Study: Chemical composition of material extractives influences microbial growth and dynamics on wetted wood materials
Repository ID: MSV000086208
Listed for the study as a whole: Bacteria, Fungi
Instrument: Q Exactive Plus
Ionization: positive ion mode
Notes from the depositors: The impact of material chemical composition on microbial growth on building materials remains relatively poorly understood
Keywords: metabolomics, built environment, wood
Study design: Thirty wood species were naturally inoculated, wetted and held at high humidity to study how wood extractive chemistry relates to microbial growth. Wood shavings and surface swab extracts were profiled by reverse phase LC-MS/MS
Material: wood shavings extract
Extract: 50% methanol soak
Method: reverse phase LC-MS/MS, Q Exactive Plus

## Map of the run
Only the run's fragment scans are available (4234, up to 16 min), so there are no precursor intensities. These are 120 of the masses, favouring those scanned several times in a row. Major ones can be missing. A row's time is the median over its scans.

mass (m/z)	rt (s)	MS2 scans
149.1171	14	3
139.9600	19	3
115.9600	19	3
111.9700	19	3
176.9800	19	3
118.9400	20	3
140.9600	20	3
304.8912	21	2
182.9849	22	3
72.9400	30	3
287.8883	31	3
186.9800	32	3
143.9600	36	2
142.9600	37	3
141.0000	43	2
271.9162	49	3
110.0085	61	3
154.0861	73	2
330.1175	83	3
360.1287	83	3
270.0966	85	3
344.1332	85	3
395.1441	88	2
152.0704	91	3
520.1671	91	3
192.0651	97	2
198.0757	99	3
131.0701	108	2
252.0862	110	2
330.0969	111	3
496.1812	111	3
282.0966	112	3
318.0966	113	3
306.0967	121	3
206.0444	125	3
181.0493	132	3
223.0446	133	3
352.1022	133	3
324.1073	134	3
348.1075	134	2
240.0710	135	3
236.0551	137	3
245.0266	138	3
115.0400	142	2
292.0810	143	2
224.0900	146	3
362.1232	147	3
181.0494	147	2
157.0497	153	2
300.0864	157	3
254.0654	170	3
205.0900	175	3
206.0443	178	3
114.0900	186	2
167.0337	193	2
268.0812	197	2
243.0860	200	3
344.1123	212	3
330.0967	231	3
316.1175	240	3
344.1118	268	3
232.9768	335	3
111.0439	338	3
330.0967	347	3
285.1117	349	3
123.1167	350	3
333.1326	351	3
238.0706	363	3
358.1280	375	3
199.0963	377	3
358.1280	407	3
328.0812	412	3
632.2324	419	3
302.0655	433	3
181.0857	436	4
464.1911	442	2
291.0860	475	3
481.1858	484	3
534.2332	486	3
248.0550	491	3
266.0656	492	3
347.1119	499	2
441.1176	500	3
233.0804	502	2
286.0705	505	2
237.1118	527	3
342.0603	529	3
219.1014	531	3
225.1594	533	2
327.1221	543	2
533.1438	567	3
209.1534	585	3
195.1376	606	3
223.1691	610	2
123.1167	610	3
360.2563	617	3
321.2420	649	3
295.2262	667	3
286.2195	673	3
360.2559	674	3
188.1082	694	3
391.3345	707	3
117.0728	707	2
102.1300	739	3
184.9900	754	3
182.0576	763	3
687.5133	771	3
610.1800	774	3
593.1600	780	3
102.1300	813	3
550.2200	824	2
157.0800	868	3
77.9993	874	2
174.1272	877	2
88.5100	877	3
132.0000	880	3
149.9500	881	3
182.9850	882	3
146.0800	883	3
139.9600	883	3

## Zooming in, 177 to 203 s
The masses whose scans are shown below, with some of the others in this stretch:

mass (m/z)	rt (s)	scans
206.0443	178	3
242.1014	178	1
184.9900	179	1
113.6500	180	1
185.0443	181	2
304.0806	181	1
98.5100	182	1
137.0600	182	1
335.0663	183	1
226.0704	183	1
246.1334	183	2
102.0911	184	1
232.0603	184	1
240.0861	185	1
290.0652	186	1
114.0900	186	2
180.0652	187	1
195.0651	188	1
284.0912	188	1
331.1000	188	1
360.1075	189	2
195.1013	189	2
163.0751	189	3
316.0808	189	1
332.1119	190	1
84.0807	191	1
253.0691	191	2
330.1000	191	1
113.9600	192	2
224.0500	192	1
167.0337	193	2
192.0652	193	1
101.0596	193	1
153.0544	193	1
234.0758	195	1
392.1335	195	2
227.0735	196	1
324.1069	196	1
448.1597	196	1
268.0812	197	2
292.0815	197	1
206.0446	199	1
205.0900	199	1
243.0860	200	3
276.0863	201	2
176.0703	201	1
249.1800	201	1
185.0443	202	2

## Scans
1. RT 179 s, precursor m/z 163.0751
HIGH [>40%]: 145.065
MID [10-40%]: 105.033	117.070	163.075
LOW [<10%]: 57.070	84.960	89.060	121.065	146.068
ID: Ion C10H11O2+, likely [M+H]+ of C10H10O2; structure open.
Chance of each structure for C10H10O2 [M+H]+:
  Benzoylacetone, CC(=O)CC(=O)c1ccccc1 35%
  3-methoxy-2,3-dihydroinden-1-one, COC1CC(=O)c2ccccc21 4%
  none of these 61%
Annotated peaks:
  105.033 C7H5O+
  117.070 C9H9+
  121.065 C8H9O+
  145.065 C10H9O+
  163.075 C10H11O2+ (precursor)

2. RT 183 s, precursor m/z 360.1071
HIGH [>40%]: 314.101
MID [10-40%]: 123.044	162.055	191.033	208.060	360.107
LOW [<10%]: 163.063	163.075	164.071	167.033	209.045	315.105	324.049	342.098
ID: Ion formula probably C18H18NO7+.
Chance of each structure for C18H17NO7 [M+H]+:
  O=CN1C(C(=O)O)Cc2cc(O)c(O)cc2C1Cc1ccc(O)c(O)c1 12%
  COc1cc2c(c(OC)c1)C(O)(c1cc3c(cc1O)OCCO3)C(=O)N2 6%
  COc1ccc(C(=Cc2cc(OC)c(OC)cc2[N+](=O)[O-])C(=O)O)cc1 3%
  none of these 79%
Annotated peaks:
  123.044 C7H7O2+
  162.055 C9H8NO2+
  163.075 C10H11O2+
  164.071 C9H10NO2+
  167.033 C8H7O4+
  191.033 C10H7O4+
  208.060 C10H10NO4+
  209.045 C10H9O5+
  314.101 C17H16NO5+
  342.098 C18H16NO6+
  360.107 C18H18NO7+ (precursor)

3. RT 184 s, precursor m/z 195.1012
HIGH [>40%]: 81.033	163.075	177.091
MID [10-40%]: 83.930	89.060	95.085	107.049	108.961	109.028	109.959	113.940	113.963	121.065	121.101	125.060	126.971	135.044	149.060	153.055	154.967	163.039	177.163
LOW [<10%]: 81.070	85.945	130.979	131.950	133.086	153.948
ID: Ion formula C11H15O3+; adduct and structure open.
Annotated peaks:
  81.033 C5H5O+
  81.070 C6H9+
  95.085 C7H11+
  107.049 C7H7O+
  109.028 C6H5O2+
  121.065 C8H9O+
  121.101 C9H13+
  125.060 C7H9O2+
  135.044 C8H7O2+
  149.060 C9H9O2+
  153.055 C8H9O3+
  163.075 C10H11O2+
  177.091 C11H13O2+

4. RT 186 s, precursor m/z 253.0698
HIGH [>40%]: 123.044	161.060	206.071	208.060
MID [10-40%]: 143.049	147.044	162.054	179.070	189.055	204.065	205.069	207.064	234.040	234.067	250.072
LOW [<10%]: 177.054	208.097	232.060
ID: Likely calcium adduct ion: CaC6H17N2O6+.

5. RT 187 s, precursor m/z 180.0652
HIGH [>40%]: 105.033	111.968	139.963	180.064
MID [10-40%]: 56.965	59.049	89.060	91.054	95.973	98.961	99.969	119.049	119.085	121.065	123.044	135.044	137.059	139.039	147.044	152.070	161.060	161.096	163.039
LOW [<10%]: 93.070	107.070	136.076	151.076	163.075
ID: Ion C9H10NO3+, likely [M+H]+ of C9H9NO3; structure open.

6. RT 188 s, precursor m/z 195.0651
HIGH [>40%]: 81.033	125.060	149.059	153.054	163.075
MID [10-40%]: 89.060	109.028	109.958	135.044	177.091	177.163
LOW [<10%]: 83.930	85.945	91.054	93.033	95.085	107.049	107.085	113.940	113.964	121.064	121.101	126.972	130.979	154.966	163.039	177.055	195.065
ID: Ion C10H11O4+, likely [M+H]+ of C10H10O4; structure open.
Annotated peaks:
  81.033 C5H5O+
  91.054 C7H7+
  93.033 C6H5O+
  95.085 C7H11+
  107.049 C7H7O+
  107.085 C8H11+
  109.028 C6H5O2+
  121.064 C8H9O+
  125.060 C7H9O2+
  135.044 C8H7O2+
  149.059 C9H9O2+
  153.054 C8H9O3+
  163.039 C9H7O3+
  177.055 C10H9O3+
  195.065 C10H11O4+ (precursor)

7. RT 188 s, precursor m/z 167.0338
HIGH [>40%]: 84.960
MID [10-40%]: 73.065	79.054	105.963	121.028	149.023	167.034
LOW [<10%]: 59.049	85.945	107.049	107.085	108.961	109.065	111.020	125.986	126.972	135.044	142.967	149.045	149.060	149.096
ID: Ion C8H7O4+, likely [M+H]+ of C8H6O4; structure open. Some main peaks are unassigned, so the spectrum may be mixed.

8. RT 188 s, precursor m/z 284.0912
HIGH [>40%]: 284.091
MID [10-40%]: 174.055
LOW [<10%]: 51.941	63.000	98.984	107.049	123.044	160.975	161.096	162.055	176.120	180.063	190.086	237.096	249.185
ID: Ion C16H14NO4+, likely [M+H]+ of C16H13NO4; structure open.
Chance of each structure for C16H13NO4 [M+H]+:
  Papaveroline, Oc1ccc(Cc2nccc3cc(O)c(O)cc23)cc1O 43%
  none of these 57%
Annotated peaks:
  107.049 C7H7O+
  123.044 C7H7O2+
  162.055 C9H8NO2+
  174.055 C10H8NO2+
  284.091 C16H14NO4+ (precursor)

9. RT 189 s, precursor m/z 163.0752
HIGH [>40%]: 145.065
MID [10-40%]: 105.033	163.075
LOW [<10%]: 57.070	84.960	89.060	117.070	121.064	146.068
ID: Ion formula C10H11O2+; adduct and structure open.
Annotated peaks:
  105.033 C7H5O+
  117.070 C9H9+
  121.064 C8H9O+
  145.065 C10H9O+
  163.075 C10H11O2+ (precursor)

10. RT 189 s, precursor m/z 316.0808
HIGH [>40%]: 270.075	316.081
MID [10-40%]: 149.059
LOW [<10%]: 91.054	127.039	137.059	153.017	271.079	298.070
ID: Ion formula probably C16H14NO6+.
Annotated peaks:
  91.054 C7H7+
  127.039 C6H7O3+
  137.059 C8H9O2+
  149.059 C9H9O2+
  153.017 C7H5O4+
  270.075 C15H12NO4+
  298.070 C16H12NO5+
  316.081 C16H14NO6+ (precursor)

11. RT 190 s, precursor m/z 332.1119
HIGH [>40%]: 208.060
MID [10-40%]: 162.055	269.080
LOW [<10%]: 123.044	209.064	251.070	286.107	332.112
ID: Ion C17H18NO6+, likely [M+H]+ of C17H17NO6; structure open. Class: Isoquinolines and derivatives.
Chance of each structure for C17H17NO6 [M+H]+:
  O=C(O)C1(Cc2ccc(O)c(O)c2)NCCc2cc(O)c(O)cc21 16%
  O=C(O)C1Cc2cc(O)c(O)cc2C(Cc2ccc(O)c(O)c2)N1 (in silico) 16%
  none of these 68%
Annotated peaks:
  123.044 C7H7O2+
  162.055 C9H8NO2+
  208.060 C10H10NO4+
  251.070 C16H11O3+
  269.080 C16H13O4+
  286.107 C16H16NO4+
  332.112 C17H18NO6+ (precursor)

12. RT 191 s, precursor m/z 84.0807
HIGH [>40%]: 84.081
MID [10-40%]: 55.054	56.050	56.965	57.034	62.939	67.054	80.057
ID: Ion formula C5H10N+; adduct and structure open.
Annotated peaks:
  55.054 C4H7+
  56.050 C3H6N+
  67.054 C5H7+
  84.081 C5H10N+ (precursor)

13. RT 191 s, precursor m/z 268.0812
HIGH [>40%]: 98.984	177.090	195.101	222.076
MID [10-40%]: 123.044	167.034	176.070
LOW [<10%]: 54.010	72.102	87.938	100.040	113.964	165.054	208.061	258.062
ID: Ion C12H14NO6+, likely [M+H]+ of C12H13NO6; structure open.
Annotated peaks:
  123.044 C7H7O2+
  165.054 C9H9O3+
  167.034 C8H7O4+
  176.070 C10H10NO2+
  177.090 C11H13O2+
  208.061 C10H10NO4+
  222.076 C11H12NO4+

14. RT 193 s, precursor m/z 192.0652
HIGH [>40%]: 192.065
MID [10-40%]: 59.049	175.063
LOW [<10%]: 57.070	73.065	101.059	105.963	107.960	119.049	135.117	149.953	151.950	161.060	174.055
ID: Ion formula probably C10H10NO3+.

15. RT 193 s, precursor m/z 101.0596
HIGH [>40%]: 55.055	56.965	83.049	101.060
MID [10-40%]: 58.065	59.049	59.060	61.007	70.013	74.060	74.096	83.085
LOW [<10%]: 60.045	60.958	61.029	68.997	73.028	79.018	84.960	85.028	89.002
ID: Ion formula C5H9O2+; adduct and structure open. May be an in-source fragment.
Annotated peaks:
  55.055 C4H7+
  59.049 C3H7O+
  61.029 C2H5O2+
  73.028 C3H5O2+
  83.049 C5H7O+
  85.028 C4H5O2+
  101.060 C5H9O2+ (precursor)

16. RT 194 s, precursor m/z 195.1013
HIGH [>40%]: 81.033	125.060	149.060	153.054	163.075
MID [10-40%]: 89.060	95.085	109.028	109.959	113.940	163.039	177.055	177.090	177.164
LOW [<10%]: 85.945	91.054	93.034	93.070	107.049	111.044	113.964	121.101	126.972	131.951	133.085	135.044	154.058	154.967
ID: Ion C11H15O3+, likely [M+H]+ of C11H14O3; structure open.
Annotated peaks:
  81.033 C5H5O+
  91.054 C7H7+
  93.034 C6H5O+
  93.070 C7H9+
  95.085 C7H11+
  107.049 C7H7O+
  109.028 C6H5O2+
  111.044 C6H7O2+
  121.101 C9H13+
  125.060 C7H9O2+
  135.044 C8H7O2+
  149.060 C9H9O2+
  153.054 C8H9O3+
  163.075 C10H11O2+
  177.090 C11H13O2+

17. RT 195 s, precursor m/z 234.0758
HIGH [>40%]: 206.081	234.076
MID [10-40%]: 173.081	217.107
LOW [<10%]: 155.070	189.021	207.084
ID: Ion C12H12NO4+, likely [M+H]+ of C12H11NO4; structure open.
Chance of each structure for C12H11NO4 [M+H]+:
  4,8-dimethoxyquinoline-2-carboxylic acid, COc1cc(C(=O)O)nc2c(OC)cccc12 23%
  8-methoxy-5-methyl-4-oxo-1H-quinoline-2-carboxylic acid, COc1ccc(C)c2c(=O)cc(C(=O)O)[nH]c12 3%
  none of these 74%
Annotated peaks:
  206.081 C11H12NO3+
  234.076 C12H12NO4+ (precursor)

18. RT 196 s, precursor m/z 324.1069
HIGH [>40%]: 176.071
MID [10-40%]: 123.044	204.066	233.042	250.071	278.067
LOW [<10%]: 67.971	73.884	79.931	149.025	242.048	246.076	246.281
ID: Ion formula probably C15H18NO7+. A better scan would help confirm this.
Annotated peaks:
  123.044 C7H7O2+
  176.071 C10H10NO2+
  204.066 C11H10NO3+
  246.076 C13H12NO4+
  250.071 C12H12NO5+
  278.067 C13H12NO6+

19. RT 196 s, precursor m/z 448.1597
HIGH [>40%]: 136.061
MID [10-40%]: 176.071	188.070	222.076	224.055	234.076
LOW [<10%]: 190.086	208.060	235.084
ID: Formula: undetermined. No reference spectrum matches.

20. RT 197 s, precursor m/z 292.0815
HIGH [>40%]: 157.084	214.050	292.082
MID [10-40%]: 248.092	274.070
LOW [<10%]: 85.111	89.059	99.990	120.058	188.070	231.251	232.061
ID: Ion formula probably C14H14NO6+.
Annotated peaks:
  89.059 C4H9O2+
  188.070 C11H10NO2+
  214.050 C12H8NO3+
  232.061 C12H10NO4+
  248.092 C13H14NO4+
  274.070 C14H12NO5+
  292.082 C14H14NO6+ (precursor)

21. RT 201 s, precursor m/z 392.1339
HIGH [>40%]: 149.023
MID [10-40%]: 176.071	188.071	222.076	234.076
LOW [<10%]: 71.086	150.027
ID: Formula only (level 4): ion C19H22NO8+; adduct uncertain.
Annotated peaks:
  71.086 C5H11+
  149.023 C8H5O3+
  176.071 C10H10NO2+
  188.071 C11H10NO2+
  222.076 C11H12NO4+
  234.076 C12H12NO4+

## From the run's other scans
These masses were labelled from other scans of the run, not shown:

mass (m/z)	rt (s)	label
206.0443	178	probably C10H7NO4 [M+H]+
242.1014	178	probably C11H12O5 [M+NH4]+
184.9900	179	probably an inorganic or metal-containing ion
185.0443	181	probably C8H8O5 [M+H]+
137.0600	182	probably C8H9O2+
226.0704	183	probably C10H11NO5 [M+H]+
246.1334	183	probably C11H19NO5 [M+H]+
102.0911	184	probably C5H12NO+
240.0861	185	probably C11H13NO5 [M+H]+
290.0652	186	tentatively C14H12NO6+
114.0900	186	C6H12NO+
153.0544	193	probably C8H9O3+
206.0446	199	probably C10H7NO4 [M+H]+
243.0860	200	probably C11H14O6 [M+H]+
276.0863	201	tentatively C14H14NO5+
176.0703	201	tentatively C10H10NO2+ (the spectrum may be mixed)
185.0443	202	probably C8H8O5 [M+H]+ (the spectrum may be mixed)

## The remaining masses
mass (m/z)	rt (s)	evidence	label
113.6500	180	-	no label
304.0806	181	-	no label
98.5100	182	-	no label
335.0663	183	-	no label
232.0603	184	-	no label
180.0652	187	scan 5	probably C9H9NO3 [M+H]+
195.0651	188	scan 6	probably C10H10O4 [M+H]+
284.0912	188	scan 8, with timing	probably C16H13NO4 [M+H]+, though it may just be [M+K]+ of the molecule that gives 246.1334 (C11H19NO5)
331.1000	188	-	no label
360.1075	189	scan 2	tentatively C18H18NO7+
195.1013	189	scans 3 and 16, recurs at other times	probably C11H14O3 [M+H]+ (perhaps background, or a peak's tail)
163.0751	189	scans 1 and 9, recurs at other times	probably C10H10O2 [M+H]+ (perhaps background, or a peak's tail)
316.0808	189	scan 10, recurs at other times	tentatively C16H14NO6+ (perhaps background, or a peak's tail)
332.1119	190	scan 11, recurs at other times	probably C17H17NO6 [M+H]+ (perhaps background, or a peak's tail)
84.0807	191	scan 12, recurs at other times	C5H10N+ (perhaps background, or a peak's tail)
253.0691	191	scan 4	probably a calcium adduct ion
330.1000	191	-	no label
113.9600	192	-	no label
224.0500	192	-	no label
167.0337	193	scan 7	probably C8H6O4 [M+H]+ (the spectrum may be mixed)
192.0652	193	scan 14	tentatively C10H10NO3+
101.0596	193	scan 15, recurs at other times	C5H9O2+ (perhaps background, or a peak's tail)
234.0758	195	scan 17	probably C12H11NO4 [M+H]+
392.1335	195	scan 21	C19H22NO8+
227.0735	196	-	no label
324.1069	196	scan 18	tentatively C15H18NO7+
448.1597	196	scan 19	no label
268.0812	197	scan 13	probably C12H13NO6 [M+H]+
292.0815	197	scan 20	tentatively C14H14NO6+
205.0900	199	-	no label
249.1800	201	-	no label